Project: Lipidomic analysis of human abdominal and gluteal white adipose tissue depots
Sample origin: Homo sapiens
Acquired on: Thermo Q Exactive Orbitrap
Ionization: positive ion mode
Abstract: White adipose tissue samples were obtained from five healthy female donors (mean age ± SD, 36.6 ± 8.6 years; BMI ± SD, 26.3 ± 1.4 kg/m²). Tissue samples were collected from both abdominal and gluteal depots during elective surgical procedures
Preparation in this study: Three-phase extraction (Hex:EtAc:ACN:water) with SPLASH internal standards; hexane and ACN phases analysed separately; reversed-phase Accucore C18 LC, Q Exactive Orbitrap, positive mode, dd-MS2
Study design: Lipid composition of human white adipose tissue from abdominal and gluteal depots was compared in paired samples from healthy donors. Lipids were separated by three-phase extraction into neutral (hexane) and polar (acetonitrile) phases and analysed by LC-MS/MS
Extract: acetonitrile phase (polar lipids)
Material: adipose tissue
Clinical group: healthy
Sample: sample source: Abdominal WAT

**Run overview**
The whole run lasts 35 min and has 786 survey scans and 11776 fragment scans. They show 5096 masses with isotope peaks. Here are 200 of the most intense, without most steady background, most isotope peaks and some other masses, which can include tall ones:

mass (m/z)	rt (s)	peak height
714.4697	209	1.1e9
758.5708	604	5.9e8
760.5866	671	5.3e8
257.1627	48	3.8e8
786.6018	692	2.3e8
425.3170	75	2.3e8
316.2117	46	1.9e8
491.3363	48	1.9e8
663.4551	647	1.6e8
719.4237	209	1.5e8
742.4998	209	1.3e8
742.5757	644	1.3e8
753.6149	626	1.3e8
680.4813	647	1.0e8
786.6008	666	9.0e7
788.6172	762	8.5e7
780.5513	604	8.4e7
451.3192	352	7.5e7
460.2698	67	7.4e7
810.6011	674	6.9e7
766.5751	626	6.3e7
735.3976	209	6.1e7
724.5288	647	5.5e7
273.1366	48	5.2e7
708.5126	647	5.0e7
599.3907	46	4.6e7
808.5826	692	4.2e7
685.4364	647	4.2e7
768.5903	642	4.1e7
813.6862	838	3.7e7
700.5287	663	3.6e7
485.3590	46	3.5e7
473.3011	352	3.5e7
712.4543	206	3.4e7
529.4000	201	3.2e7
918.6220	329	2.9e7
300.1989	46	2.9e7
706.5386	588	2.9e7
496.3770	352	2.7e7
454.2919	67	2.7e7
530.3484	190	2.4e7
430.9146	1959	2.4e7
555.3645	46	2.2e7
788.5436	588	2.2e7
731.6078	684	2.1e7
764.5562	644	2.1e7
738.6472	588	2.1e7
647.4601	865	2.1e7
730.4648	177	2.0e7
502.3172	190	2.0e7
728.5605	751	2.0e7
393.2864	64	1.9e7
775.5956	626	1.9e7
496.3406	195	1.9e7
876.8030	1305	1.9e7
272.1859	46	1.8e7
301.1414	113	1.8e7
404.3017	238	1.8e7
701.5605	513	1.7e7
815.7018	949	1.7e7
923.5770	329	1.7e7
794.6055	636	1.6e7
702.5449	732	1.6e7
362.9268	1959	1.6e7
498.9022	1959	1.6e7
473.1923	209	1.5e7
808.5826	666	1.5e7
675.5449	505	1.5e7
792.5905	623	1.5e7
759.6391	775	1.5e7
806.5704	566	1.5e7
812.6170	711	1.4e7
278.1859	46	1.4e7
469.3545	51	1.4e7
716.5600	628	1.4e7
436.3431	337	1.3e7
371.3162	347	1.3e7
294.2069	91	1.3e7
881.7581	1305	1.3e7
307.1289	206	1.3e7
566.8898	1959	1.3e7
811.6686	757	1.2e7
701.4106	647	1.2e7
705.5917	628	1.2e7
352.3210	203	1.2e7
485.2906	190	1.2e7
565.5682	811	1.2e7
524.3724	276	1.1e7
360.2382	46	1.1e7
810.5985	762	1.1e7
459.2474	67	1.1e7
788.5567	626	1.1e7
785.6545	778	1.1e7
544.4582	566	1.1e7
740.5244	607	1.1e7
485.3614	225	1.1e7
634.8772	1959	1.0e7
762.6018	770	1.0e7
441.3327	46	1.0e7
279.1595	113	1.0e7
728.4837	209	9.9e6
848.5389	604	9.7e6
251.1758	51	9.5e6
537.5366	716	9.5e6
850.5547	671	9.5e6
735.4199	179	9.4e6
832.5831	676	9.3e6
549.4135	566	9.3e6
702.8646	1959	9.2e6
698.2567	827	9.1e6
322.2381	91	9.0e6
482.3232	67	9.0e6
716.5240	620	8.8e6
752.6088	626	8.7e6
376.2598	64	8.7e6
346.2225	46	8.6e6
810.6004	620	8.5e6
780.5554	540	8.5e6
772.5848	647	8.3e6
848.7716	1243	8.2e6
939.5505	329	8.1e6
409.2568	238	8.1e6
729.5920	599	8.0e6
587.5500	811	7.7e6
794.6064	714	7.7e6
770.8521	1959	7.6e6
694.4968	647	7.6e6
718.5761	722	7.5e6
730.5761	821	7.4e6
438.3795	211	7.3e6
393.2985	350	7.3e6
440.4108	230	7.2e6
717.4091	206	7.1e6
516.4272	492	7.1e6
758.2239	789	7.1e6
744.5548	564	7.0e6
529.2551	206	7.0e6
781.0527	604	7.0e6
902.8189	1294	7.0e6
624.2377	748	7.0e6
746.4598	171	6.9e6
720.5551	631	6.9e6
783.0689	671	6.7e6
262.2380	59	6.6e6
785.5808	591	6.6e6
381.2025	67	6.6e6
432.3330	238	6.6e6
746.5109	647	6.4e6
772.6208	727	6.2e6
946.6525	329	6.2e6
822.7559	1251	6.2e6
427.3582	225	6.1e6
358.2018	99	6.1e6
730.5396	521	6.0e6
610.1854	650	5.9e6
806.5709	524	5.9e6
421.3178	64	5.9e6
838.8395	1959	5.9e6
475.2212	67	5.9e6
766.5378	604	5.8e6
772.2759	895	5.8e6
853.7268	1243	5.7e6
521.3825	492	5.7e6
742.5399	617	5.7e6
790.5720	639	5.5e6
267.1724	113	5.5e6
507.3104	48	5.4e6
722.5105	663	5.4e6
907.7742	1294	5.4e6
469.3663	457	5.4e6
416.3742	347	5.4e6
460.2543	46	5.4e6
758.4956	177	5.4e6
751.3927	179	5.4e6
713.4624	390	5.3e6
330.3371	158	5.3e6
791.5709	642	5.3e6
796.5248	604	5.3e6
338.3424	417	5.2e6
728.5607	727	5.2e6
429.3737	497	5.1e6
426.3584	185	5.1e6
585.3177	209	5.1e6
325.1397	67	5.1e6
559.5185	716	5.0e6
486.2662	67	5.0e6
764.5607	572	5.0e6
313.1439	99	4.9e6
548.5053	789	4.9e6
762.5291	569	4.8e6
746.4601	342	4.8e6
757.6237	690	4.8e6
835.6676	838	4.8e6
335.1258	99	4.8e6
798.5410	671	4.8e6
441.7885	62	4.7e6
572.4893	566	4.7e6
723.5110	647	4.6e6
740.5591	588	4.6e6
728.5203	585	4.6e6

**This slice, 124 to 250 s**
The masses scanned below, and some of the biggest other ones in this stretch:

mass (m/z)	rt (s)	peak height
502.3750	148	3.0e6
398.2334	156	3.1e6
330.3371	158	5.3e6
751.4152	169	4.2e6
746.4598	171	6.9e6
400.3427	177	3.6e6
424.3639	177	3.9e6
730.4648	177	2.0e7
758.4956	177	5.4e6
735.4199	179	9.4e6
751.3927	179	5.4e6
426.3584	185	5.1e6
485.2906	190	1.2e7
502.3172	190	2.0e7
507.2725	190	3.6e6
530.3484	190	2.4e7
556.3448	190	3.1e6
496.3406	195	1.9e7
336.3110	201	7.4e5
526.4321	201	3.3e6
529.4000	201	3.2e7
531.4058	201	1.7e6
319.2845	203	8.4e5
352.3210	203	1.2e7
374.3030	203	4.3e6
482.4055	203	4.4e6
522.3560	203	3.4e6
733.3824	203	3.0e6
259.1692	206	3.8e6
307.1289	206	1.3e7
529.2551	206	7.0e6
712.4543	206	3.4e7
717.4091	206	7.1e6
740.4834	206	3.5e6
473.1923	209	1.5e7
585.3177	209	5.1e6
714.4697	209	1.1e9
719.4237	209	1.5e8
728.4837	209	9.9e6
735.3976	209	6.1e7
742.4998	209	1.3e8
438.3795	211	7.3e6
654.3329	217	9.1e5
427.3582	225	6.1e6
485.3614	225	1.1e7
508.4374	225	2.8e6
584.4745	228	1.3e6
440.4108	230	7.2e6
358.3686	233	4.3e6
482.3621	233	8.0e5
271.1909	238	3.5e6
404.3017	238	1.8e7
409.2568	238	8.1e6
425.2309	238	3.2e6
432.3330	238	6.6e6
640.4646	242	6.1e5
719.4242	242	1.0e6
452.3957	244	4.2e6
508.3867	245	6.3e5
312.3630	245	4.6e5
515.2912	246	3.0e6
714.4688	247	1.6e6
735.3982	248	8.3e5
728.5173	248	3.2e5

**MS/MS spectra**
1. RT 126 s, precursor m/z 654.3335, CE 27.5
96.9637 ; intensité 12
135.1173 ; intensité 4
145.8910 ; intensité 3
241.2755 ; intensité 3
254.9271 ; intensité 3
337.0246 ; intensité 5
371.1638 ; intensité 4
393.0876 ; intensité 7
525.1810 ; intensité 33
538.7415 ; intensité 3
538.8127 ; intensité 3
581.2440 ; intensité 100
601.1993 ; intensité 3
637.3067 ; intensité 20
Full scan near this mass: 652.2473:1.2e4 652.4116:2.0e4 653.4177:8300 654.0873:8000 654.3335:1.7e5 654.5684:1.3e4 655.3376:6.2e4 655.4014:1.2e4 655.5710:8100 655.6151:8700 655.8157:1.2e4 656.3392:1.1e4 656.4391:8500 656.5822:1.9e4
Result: Ion formula probably C33H54NO8P2+. This spectrum alone may not be enough to confirm it.
Peak formulas, by exact mass: 337.0246 C11H15O8P2+; 393.0876 C15H23O8P2+; 525.1810 C25H35O8P2+ (loss of C8H19N); 581.2440 C29H43O8P2+ (loss of C4H11N); 637.3067 C33H51O8P2+ (loss of NH3)
Chance of each structure for C33H50O8P2 [M+NH4]+: CC(C)(C)c1ccc(OP2(=O)OCC3(CO2)COP(=O)(Oc2ccc(C(C)(C)C)cc2C(C)(C)C)OC3)c(C(C)(C)C)c1, p=0.34; not listed, p=0.66

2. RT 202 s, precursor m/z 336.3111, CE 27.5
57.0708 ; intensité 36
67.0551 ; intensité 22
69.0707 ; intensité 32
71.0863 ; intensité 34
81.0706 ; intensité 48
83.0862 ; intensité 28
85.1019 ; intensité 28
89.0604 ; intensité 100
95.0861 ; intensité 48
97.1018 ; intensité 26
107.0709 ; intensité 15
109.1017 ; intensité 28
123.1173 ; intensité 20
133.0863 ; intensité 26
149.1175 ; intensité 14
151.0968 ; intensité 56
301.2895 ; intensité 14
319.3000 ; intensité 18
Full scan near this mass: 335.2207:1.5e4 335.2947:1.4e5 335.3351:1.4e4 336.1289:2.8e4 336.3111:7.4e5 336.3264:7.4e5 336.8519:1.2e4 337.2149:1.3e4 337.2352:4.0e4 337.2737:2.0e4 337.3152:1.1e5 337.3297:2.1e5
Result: [M+NH4]+ of C18H38O4; probably Triethylene Glycol Monododecyl Ether, CCCCCCCCCCCCOCCOCCOCCO or a near isomer. The spectrum may be mixed.
Peak formulas, by exact mass: 57.0708 C4H9+; 67.0551 C5H7+; 69.0707 C5H9+; 71.0863 C5H11+; 81.0706 C6H9+; 83.0862 C6H11+; 85.1019 C6H13+; 95.0861 C7H11+; 97.1018 C7H13+; 107.0709 C4H11O3+; 109.1017 C8H13+; 123.1173 C9H15+; 149.1175 C7H17O3+ (loss of C11H25NO); 151.0968 C6H15O4+ (loss of C12H27N)
Chance of each structure for C18H38O4 [M+NH4]+: Triethylene Glycol Monododecyl Ether, CCCCCCCCCCCCOCCOCCOCCO, p=0.44; not listed, p=0.56

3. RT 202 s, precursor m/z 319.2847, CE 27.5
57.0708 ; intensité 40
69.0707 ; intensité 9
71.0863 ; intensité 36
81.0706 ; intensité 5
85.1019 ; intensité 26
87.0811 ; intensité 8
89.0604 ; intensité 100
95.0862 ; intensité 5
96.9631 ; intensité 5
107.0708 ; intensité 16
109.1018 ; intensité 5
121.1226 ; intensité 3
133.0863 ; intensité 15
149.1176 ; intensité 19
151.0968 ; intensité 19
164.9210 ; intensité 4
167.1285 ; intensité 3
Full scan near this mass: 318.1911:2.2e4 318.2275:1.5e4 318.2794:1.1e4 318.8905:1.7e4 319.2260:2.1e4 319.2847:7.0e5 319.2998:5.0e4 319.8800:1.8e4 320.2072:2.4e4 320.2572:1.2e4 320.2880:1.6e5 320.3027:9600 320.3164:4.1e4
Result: [M+H]+ of C18H38O4; a weak lead is Triethylene Glycol Monododecyl Ether, CCCCCCCCCCCCOCCOCCOCCO or something close to it.
Peak formulas, by exact mass: 57.0708 C4H9+; 69.0707 C5H9+; 71.0863 C5H11+; 81.0706 C6H9+; 85.1019 C6H13+; 87.0811 C5H11O+; 95.0862 C7H11+; 107.0708 C4H11O3+; 109.1018 C8H13+; 149.1176 C7H17O3+ (loss of C11H22O); 151.0968 C6H15O4+ (loss of C12H24)

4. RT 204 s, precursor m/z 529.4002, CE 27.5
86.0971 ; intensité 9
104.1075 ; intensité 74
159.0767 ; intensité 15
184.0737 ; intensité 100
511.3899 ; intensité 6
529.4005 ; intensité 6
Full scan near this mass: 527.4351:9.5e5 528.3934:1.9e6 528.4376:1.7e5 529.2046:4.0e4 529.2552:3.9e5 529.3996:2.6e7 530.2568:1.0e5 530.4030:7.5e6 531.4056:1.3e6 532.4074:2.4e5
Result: Ranked ion formulas (unconfirmed): C32H53N2O4+, score 0.83. If right, neutral C32H52N2O4, [M+H]+. If C32H53N2O4+: fragments: 511.3899 C32H51N2O3+, 159.0767 C6H11N2O3+, 104.1075 C5H14NO+, 86.0971 C5H12N+. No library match.

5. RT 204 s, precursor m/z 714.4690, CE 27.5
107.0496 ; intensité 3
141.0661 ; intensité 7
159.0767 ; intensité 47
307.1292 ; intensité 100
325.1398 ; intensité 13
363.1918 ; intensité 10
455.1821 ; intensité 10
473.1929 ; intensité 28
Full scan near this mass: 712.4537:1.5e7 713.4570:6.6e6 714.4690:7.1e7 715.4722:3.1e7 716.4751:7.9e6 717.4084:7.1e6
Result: [M+NH4]+ of C40H60N2O8, probably Antioxidant 697, CC(C)(C)c1cc(CCC(=O)OCCNC(=O)C(=O)NCCOC(=O)CCc2cc(C(C)(C)C)c(O)c(C(C)(C)C)c2)cc(C(C)(C)C)c1O.
Peak formulas, by exact mass: 141.0661 C6H9N2O2+; 159.0767 C6H11N2O3+; 307.1292 C15H19N2O5+; 325.1398 C15H21N2O6+; 363.1918 C19H27N2O5+; 473.1929 C24H29N2O8+
Chance of each structure for C40H60N2O8 [M+NH4]+: Antioxidant 697, CC(C)(C)c1cc(CCC(=O)OCCNC(=O)C(=O)NCCOC(=O)CCc2cc(C(C)(C)C)c(O)c(C(C)(C)C)c2)cc(C(C)(C)C)c1O, p=0.84; not listed, p=0.16

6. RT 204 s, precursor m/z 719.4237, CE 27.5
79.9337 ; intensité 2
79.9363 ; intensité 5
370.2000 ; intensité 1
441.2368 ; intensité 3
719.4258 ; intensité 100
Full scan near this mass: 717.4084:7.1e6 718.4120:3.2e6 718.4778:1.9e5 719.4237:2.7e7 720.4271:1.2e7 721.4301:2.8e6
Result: Comes out with scan 5, and the two masses fit one molecule, C40H60N2O8, as [M+NH4]+ there and [M+Na]+ here. That would make the ion C40H60N2NaO8+.

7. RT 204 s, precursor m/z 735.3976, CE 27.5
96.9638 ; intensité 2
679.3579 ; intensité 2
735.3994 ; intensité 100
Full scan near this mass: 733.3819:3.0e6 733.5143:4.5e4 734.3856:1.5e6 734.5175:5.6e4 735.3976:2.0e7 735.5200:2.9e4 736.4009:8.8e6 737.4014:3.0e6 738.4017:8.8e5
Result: Comes out with scan 5, and together they fit one molecule, C40H60N2O8, as [M+NH4]+ there and [M+K]+ here. That would make the ion C40H60KN2O8+.

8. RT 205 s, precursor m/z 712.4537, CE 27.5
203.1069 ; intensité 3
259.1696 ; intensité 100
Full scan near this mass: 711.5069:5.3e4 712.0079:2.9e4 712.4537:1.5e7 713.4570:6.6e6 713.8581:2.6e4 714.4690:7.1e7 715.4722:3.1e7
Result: Ion formula probably C40H62N3O8+. Another ion of the same compound would help confirm this.
Peak formulas, by exact mass: 259.1696 C17H23O2+

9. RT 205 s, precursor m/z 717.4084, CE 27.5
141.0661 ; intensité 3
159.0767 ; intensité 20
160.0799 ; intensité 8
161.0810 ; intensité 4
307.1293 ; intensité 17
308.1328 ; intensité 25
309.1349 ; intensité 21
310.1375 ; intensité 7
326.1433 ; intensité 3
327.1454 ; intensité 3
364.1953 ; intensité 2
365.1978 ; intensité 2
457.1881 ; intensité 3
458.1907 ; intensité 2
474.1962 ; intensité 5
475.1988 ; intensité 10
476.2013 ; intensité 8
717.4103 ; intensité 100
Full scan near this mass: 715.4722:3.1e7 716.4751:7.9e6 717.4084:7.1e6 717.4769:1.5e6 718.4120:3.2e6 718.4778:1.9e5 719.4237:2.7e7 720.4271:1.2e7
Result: Appears at about the same time as scan 8, and together they fit one molecule, C40H58N2O8, as [M+NH4]+ there and [M+Na]+ here. Without that clue: By mass alone: 159.0767 C6H11N2O3+, 141.0661 C6H9N2O2+. Formula: undetermined. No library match.

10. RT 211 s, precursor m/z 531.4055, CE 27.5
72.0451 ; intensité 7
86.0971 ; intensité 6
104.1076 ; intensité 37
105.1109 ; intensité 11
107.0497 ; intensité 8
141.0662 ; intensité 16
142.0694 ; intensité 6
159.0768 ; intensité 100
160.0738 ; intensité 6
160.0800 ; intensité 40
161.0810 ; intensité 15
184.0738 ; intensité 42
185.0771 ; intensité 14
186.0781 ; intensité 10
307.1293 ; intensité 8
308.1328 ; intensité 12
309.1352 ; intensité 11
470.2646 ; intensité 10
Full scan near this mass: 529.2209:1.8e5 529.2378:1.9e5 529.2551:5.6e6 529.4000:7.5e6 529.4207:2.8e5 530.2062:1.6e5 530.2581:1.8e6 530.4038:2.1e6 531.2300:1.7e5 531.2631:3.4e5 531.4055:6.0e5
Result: By mass alone: 159.0768 C6H11N2O3+, 141.0662 C6H9N2O2+, 107.0497 C7H7O+, 104.1076 C5H14NO+, 86.0971 C5H12N+. Formula: undetermined. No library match.

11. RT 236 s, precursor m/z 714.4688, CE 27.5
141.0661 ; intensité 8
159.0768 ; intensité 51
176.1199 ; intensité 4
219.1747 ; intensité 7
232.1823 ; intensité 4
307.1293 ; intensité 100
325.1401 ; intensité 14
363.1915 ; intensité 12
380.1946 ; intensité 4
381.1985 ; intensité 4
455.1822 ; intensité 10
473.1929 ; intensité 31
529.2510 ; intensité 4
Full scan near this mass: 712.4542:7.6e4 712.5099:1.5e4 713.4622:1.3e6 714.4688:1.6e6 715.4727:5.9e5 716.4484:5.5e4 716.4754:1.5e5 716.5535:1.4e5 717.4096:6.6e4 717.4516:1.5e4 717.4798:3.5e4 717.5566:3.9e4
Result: [M+NH4]+ of C40H60N2O8, probably Antioxidant 697, CC(C)(C)c1cc(CCC(=O)OCCNC(=O)C(=O)NCCOC(=O)CCc2cc(C(C)(C)C)c(O)c(C(C)(C)C)c2)cc(C(C)(C)C)c1O.
Peak formulas, by exact mass: 141.0661 C6H9N2O2+; 159.0768 C6H11N2O3+; 219.1747 C15H23O+; 307.1293 C15H19N2O5+; 325.1401 C15H21N2O6+; 363.1915 C19H27N2O5+; 381.1985 C26H25N2O+; 473.1929 C24H29N2O8+
Chance of each structure for C40H60N2O8 [M+NH4]+: Antioxidant 697, CC(C)(C)c1cc(CCC(=O)OCCNC(=O)C(=O)NCCOC(=O)CCc2cc(C(C)(C)C)c(O)c(C(C)(C)C)c2)cc(C(C)(C)C)c1O, p=0.84; not listed, p=0.16

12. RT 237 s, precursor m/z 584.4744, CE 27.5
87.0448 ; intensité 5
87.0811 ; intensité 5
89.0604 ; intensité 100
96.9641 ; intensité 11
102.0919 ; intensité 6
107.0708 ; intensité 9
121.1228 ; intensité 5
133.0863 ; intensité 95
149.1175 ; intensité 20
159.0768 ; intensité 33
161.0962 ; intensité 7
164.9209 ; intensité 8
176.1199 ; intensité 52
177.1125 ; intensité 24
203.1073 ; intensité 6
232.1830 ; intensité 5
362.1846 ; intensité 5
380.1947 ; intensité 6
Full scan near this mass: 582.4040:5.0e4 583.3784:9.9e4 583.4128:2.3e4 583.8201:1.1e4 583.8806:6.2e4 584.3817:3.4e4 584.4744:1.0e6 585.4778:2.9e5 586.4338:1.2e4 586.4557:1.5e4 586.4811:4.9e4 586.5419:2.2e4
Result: C30H66NO9+; most likely C30H62O9 as [M+NH4]+. No structure assigned.
Peak formulas, by exact mass: 87.0448 C4H7O2+; 87.0811 C5H11O+; 89.0604 C4H9O2+; 107.0708 C4H11O3+; 133.0863 C6H13O3+; 149.1175 C7H17O3+; 161.0962 C11H13O+; 176.1199 C12H16O+•; 177.1125 C8H17O4+; 203.1073 C13H15O2+
Chance of each structure for C30H62O9 [M+NH4]+: CCCCCCCCCCCCCCOCCOCCOCCOCCOCCOCCOCCOCCO, p=0.48; not listed, p=0.52

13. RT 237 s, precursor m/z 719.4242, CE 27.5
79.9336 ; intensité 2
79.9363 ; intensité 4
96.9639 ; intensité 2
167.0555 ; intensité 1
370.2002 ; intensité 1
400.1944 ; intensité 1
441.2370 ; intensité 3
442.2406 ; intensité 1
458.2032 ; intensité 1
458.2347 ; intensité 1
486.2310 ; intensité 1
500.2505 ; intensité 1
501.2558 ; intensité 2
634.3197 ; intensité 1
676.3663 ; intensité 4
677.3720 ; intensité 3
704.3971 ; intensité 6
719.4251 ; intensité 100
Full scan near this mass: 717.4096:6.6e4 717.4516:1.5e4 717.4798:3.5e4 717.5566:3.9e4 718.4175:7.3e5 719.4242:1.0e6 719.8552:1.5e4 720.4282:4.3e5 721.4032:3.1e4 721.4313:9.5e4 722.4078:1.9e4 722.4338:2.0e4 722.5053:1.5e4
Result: Ion formula probably C40H60N2NaO8+. Another ion of the same compound would help confirm this.

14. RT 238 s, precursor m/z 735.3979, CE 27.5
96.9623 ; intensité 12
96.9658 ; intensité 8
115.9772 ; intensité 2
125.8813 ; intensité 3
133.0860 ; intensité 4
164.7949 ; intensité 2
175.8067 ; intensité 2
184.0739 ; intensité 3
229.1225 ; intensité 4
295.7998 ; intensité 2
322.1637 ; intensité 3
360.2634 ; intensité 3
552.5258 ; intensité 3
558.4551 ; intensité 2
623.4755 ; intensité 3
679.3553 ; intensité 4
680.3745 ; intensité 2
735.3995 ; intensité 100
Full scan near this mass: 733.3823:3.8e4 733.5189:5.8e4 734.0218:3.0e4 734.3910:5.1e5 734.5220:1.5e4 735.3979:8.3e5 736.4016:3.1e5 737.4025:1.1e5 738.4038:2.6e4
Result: Ion formula probably C40H60KN2O8+. Another ion of the same compound would help confirm this.

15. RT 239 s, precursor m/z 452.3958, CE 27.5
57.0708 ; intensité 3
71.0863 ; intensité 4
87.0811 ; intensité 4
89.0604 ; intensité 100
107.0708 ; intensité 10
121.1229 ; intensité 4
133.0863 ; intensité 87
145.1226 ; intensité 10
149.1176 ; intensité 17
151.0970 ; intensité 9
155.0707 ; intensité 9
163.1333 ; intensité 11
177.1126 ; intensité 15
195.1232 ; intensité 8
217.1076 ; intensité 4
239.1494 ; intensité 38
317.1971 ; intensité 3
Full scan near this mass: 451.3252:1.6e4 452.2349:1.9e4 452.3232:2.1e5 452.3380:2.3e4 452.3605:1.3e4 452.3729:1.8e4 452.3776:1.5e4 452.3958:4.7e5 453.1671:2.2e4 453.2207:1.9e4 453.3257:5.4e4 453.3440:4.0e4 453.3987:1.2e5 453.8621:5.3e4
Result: C24H54NO6+; most likely C24H50O6 as [M+NH4]+. No structure assigned.
Peak formulas, by exact mass: 87.0811 C5H11O+; 107.0708 C4H11O3+; 145.1226 C8H17O2+; 149.1176 C7H17O3+; 151.0970 C6H15O4+; 155.0707 C8H11O3+; 163.1333 C8H19O3+; 195.1232 C8H19O5+; 239.1494 C10H23O6+
Chance of each structure for C24H50O6 [M+NH4]+: CCCCCCCCCCCCCCOCCOCCOCCOCCOCCO, p=0.30; CCCCCCCCCCOCCOCCOCCOCCOCCOCCCC, p=0.09; not listed, p=0.61

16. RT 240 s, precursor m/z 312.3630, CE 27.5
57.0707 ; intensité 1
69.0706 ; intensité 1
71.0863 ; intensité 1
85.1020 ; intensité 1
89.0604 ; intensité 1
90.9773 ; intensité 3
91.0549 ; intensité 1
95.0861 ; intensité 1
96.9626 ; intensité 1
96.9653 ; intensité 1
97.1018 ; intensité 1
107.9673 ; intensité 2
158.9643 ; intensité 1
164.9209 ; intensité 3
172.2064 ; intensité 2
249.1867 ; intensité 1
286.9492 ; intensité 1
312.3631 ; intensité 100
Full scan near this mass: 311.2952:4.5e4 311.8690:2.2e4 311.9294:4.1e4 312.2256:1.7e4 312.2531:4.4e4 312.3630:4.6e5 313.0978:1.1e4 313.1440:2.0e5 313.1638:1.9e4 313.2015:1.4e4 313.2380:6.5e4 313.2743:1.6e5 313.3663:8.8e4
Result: By mass alone: 172.2064 C11H26N+, 97.1018 C7H13+, 95.0861 C7H11+, 91.0549 C7H7+, 89.0604 C4H9O2+. Formula: undetermined. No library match.

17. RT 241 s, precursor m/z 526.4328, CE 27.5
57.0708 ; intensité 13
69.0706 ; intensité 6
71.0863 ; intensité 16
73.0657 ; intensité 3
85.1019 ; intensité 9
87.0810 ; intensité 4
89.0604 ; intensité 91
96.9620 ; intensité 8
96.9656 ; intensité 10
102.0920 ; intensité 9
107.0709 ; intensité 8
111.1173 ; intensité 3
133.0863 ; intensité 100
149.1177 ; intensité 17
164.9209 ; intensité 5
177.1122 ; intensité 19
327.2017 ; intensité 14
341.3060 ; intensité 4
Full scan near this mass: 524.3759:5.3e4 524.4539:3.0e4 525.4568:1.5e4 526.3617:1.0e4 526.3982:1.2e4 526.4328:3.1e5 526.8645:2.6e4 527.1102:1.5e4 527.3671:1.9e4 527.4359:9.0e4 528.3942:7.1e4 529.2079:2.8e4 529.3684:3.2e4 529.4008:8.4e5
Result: C27H60NO8+; most likely C27H56O8 as [M+NH4]+. No structure assigned.
Peak formulas, by exact mass: 57.0708 C4H9+; 69.0706 C5H9+; 71.0863 C5H11+; 85.1019 C6H13+; 87.0810 C5H11O+; 107.0709 C4H11O3+; 149.1177 C7H17O3+; 327.2017 C14H31O8+ (loss of C13H29N)
Chance of each structure for C27H56O8 [M+NH4]+: CCCCCCCCCCCCCOCCOCCOCCOCCOCCOCCOCCO, p=0.13; CC(C)CCCCCCCCCCOCCOCCOCCOCCOCCOCCOCCO, p=0.07; CCCCCCCCCCCC(C)OCCOCCOCCOCCOCCOCCOCCO (in silico), p=0.04; not listed, p=0.76

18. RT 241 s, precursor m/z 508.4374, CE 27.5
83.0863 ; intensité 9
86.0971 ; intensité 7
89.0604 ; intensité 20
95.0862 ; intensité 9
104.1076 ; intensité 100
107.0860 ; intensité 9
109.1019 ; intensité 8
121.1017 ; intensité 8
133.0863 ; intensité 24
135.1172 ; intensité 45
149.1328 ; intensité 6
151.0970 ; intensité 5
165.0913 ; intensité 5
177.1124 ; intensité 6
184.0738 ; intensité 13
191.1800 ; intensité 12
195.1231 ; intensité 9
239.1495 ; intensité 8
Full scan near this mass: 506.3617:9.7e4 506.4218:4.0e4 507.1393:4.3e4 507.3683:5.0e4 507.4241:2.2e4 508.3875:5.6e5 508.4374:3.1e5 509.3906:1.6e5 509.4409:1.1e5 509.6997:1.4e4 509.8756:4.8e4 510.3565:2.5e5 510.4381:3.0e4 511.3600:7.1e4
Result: Ion formula probably C31H58NO4+. This spectrum alone may not be enough to confirm it. The spectrum may be mixed.
Peak formulas, by exact mass: 83.0863 C6H11+; 95.0862 C7H11+; 107.0860 C8H11+; 109.1019 C8H13+; 121.1017 C9H13+; 135.1172 C10H15+; 149.1328 C11H17+; 151.0970 C6H15O4+; 165.0913 C10H13O2+; 191.1800 C14H23+

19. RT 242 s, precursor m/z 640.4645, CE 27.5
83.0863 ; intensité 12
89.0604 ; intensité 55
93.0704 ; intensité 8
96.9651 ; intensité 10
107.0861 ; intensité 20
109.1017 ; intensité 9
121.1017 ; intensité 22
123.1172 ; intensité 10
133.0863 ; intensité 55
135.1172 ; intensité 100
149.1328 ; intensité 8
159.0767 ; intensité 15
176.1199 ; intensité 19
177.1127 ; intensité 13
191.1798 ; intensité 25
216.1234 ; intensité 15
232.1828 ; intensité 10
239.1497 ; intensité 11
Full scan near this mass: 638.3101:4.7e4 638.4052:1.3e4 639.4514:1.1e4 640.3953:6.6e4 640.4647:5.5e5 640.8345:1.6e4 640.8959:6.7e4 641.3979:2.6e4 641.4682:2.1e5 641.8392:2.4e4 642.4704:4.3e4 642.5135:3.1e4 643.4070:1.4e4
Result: Ion formula probably C32H66NO11+. This spectrum alone may not be enough to confirm it.
Peak formulas, by exact mass: 83.0863 C6H11+; 89.0604 C4H9O2+; 93.0704 C7H9+; 107.0861 C8H11+; 109.1017 C8H13+; 121.1017 C9H13+; 123.1172 C9H15+; 133.0863 C6H13O3+; 135.1172 C10H15+; 149.1328 C11H17+; 176.1199 C12H16O+•; 177.1127 C8H17O4+; 191.1798 C14H23+; 216.1234 C10H18NO4+; 239.1497 C10H23O6+

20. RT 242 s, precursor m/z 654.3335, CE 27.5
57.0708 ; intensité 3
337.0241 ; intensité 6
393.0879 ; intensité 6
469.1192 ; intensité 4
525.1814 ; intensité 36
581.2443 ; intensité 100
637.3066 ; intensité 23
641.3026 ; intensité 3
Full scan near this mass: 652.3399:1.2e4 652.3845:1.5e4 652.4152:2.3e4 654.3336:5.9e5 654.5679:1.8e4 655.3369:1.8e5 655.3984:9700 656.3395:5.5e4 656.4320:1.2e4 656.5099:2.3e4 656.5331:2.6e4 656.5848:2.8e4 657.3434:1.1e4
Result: Ion formula probably C33H54NO8P2+.
Peak formulas, by exact mass: 337.0241 C11H15O8P2+; 393.0879 C15H23O8P2+; 525.1814 C25H35O8P2+ (loss of C8H19N); 581.2443 C29H43O8P2+ (loss of C4H11N); 637.3066 C33H51O8P2+ (loss of NH3)
Chance of each structure for C33H50O8P2 [M+NH4]+: CC(C)(C)c1ccc(OP2(=O)OCC3(CO2)COP(=O)(Oc2ccc(C(C)(C)C)cc2C(C)(C)C)OC3)c(C(C)(C)C)c1, p=0.29; not listed, p=0.71

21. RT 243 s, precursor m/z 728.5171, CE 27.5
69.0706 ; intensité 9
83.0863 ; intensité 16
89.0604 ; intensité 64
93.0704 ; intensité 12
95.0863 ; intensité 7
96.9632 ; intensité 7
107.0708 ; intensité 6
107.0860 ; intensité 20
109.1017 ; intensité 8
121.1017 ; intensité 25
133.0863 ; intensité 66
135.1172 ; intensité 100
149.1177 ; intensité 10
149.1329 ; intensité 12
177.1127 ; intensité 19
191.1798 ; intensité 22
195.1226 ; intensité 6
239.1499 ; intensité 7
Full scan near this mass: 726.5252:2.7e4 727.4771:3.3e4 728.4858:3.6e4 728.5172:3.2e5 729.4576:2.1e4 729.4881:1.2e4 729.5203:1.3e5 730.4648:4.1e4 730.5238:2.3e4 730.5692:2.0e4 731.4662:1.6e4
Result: Ion formula probably C36H74NO13+. This spectrum alone may not be enough to confirm it.
Peak formulas, by exact mass: 69.0706 C5H9+; 83.0863 C6H11+; 89.0604 C4H9O2+; 93.0704 C7H9+; 95.0863 C7H11+; 107.0708 C4H11O3+; 107.0860 C8H11+; 109.1017 C8H13+; 121.1017 C9H13+; 133.0863 C6H13O3+; 135.1172 C10H15+; 149.1177 C7H17O3+; 149.1329 C11H17+; 177.1127 C8H17O4+; 191.1798 C14H23+; 195.1226 C8H19O5+; 239.1499 C10H23O6+
Chance of each structure for C36H70O13 [M+NH4]+: CCCCCCCCCC(=O)OCCOCCOCCOCCOCCOCCOCCOCCOCCOCCOC(=O)CCCCC, p=0.12; CCCCC(CC)C(=O)OCCOCCOCCOCCOCCOCCOCCOCCOCCOCCOC(=O)C(CC)CCCC, p=0.08; CCCCCCCC(=O)OCCOCCOCCOCCOCCOCCOCCOCCOCCOCCOC(=O)C(CC)CCCC, p=0.04; not listed, p=0.76

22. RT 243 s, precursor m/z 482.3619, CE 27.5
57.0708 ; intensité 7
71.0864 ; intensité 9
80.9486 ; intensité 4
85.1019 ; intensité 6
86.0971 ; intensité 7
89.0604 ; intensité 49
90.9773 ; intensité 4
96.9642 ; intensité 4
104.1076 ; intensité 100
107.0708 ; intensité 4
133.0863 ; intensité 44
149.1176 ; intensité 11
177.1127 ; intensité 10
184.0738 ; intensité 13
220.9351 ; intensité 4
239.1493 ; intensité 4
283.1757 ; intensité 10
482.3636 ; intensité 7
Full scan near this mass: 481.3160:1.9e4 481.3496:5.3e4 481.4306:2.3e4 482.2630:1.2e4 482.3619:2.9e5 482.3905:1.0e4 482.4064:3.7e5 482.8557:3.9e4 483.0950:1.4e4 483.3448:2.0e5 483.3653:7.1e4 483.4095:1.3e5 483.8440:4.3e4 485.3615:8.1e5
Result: C24H53NO6P+; most likely C24H52NO6P as [M+H]+. No structure assigned. The spectrum may be mixed.
Peak formulas, by exact mass: 57.0708 C4H9+; 71.0864 C5H11+; 85.1019 C6H13+; 86.0971 C5H12N+; 104.1076 C5H14NO+; 149.1176 C7H17O3+; 184.0738 C5H15NO4P+; 482.3636 C24H53NO6P+ (precursor)

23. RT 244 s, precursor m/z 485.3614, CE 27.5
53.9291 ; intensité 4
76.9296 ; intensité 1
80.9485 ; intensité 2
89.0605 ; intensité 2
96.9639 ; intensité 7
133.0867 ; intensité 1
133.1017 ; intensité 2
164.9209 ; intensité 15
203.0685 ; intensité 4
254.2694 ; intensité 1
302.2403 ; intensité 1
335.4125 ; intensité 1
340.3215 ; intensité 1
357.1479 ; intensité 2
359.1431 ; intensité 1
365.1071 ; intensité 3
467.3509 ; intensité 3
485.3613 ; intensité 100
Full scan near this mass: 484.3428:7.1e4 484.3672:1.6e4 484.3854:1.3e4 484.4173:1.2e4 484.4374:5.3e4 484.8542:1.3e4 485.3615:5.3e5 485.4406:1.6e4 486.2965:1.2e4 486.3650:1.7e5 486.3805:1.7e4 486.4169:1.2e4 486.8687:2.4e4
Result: Ion formula probably C29H50NaO4+.

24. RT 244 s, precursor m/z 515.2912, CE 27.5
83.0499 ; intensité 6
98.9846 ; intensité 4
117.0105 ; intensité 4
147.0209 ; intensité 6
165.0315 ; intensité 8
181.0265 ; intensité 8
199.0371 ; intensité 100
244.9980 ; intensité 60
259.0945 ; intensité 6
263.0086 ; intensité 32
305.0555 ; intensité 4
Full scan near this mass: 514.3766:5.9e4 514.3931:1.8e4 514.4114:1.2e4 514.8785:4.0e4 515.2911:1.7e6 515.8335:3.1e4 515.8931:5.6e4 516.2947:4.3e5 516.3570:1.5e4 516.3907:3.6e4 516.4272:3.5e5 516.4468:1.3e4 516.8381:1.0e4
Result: Ranked ion formulas (unconfirmed): C23H49O8P2+, score 0.53. If right, neutral C23H48O8P2, [M+H]+. If C23H49O8P2+: fragments: 305.0555 C8H19O8P2+, 263.0086 C5H13O8P2+, 244.9980 C5H11O7P2+, 181.0265 C5H10O5P+, 165.0315 C5H10O4P+, 147.0209 C5H8O3P+, 83.0499 C5H7O+. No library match.

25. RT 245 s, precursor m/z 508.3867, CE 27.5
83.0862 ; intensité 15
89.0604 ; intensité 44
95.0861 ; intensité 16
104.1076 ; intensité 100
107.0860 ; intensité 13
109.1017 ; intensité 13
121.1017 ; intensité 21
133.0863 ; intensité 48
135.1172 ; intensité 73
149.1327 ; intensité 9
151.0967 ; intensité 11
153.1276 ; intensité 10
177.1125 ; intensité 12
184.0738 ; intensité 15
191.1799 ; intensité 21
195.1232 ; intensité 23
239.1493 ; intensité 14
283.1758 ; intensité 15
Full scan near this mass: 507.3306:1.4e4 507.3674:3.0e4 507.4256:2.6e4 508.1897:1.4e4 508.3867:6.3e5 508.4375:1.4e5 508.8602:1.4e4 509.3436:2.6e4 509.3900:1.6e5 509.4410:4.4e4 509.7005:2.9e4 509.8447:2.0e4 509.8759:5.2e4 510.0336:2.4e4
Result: Ion formula probably C26H54NO8+. This scan alone may not settle the call.
Peak formulas, by exact mass: 83.0862 C6H11+; 89.0604 C4H9O2+; 95.0861 C7H11+; 107.0860 C8H11+; 109.1017 C8H13+; 121.1017 C9H13+; 133.0863 C6H13O3+; 135.1172 C10H15+; 149.1327 C11H17+; 151.0967 C6H15O4+; 153.1276 C10H17O+; 177.1125 C8H17O4+; 191.1799 C14H23+; 195.1232 C8H19O5+; 239.1493 C10H23O6+; 283.1758 C12H27O7+

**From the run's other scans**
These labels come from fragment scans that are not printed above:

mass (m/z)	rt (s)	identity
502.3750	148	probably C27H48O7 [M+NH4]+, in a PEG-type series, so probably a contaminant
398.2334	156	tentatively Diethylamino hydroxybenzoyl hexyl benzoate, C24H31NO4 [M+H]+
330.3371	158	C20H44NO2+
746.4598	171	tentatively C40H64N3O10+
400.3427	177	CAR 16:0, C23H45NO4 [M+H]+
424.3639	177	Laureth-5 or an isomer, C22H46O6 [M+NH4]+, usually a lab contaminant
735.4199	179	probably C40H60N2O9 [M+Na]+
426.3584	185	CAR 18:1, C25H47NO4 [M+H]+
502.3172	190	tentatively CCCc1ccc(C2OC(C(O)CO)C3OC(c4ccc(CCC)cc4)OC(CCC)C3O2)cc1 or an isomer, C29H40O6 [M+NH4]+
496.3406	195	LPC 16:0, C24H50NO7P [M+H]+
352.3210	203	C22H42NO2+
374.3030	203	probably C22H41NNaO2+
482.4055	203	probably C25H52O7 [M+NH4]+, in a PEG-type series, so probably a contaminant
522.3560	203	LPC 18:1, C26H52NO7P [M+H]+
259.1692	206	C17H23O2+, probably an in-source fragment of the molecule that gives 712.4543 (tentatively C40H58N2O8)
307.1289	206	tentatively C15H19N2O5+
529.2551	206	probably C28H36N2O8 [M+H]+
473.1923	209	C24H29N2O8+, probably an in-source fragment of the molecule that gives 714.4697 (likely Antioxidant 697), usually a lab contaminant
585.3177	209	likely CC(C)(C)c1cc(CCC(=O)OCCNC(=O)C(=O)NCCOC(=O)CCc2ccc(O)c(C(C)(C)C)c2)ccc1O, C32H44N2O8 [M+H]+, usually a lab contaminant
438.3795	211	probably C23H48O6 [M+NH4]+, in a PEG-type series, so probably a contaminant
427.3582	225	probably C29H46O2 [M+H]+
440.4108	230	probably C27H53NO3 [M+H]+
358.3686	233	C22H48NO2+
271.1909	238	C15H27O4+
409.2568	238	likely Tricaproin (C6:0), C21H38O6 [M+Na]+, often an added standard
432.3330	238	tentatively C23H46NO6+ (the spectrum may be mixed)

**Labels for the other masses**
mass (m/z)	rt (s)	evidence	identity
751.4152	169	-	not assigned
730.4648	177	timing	probably [M+NH4]+ of the molecule that gives 735.4199 (C40H60N2O9)
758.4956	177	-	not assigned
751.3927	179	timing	probably [M+K]+ of the molecule that gives 735.4199 (C40H60N2O9)
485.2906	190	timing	probably [M+H]+ of the molecule that gives 502.3172 (C29H40O6)
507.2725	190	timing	probably [M+Na]+ of the molecule that gives 502.3172 (C29H40O6)
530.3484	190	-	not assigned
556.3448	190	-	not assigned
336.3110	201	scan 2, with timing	probably [M+NH4]+ of the molecule that gives 319.2845 (tentatively Triethylene Glycol Monododecyl Ether or an isomer), usually a lab contaminant
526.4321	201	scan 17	probably C27H56O8 [M+NH4]+, in a PEG-type series, so probably a contaminant
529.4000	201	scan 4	not assigned
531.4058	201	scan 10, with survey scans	probably an isotope peak of 529.4000
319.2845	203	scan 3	tentatively Triethylene Glycol Monododecyl Ether or an isomer, C18H38O4 [M+H]+, usually a lab contaminant
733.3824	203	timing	probably [M+K]+ of the molecule that gives 712.4543 (tentatively C40H58N2O8)
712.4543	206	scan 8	tentatively C40H62N3O8+, which with 717.4091, 733.3824 and 259.1692 fits [M+NH4]+ of C40H58N2O8
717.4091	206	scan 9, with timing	probably [M+Na]+ of the molecule that gives 712.4543 (tentatively C40H58N2O8)
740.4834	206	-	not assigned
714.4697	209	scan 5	likely Antioxidant 697, C40H60N2O8 [M+NH4]+, usually a lab contaminant
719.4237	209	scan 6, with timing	probably [M+Na]+ of the molecule that gives 714.4697 (likely Antioxidant 697), usually a lab contaminant
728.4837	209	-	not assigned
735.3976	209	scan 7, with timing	probably [M+K]+ of the molecule that gives 714.4697 (likely Antioxidant 697), usually a lab contaminant
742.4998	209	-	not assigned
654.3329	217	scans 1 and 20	tentatively C33H54NO8P2+
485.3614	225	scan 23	tentatively C29H50NaO4+
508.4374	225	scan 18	tentatively C31H58NO4+ (the spectrum may be mixed)
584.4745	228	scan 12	probably C30H62O9 [M+NH4]+, in a PEG-type series, so probably a contaminant
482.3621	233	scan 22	probably C24H52NO6P [M+H]+ (the spectrum may be mixed)
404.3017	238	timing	probably [M+NH4]+ of the molecule that gives 409.2568 (likely Tricaproin (C6:0)), often an added standard
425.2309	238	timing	probably [M+K]+ of the molecule that gives 409.2568 (likely Tricaproin (C6:0)), often an added standard
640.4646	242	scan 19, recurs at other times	tentatively C32H66NO11+ (perhaps background, or a peak's tail)
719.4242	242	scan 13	tentatively C40H60N2NaO8+
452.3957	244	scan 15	probably C24H50O6 [M+NH4]+, in a PEG-type series, so probably a contaminant
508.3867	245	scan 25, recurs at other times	tentatively C26H54NO8+ (perhaps background, or a peak's tail)
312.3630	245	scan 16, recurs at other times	not assigned (perhaps background, or a peak's tail)
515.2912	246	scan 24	not assigned
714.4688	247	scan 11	likely Antioxidant 697, C40H60N2O8 [M+NH4]+, usually a lab contaminant
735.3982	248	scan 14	tentatively C40H60KN2O8+
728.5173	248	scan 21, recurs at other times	tentatively C36H74NO13+ (perhaps background, or a peak's tail)

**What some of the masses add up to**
- At 179 s, 3 masses probably come from one molecule, C40H60N2O9: 735.4199 [M+Na]+, 730.4648 [M+NH4]+ and 751.3927 [M+K]+.
- At 190 s, 3 masses probably come from one molecule, tentatively CCCc1ccc(C2OC(C(O)CO)C3OC(c4ccc(CCC)cc4)OC(CCC)C3O2)cc1 or an isomer (C29H40O6): 502.3172 [M+NH4]+, 485.2906 [M+H]+ and 507.2725 [M+Na]+.
- At 203 s, 2 masses probably come from one molecule, tentatively Triethylene Glycol Monododecyl Ether or an isomer (C18H38O4), usually a lab contaminant: 319.2845 [M+H]+ and 336.3110 [M+NH4]+.
- At 206 s, 4 masses probably come from one molecule, C40H58N2O8: 712.4543 [M+NH4]+, 717.4091 [M+Na]+, 733.3824 [M+K]+ and 259.1692 fragment.
- At 209 s, 4 masses probably come from one molecule, likely Antioxidant 697 (C40H60N2O8), usually a lab contaminant: 714.4697 [M+NH4]+, 719.4237 [M+Na]+, 735.3976 [M+K]+ and 473.1923 fragment.
- At 238 s, 3 masses probably come from one molecule, likely Tricaproin (C6:0) (C21H38O6), often an added standard: 409.2568 [M+Na]+, 404.3017 [M+NH4]+ and 425.2309 [M+K]+.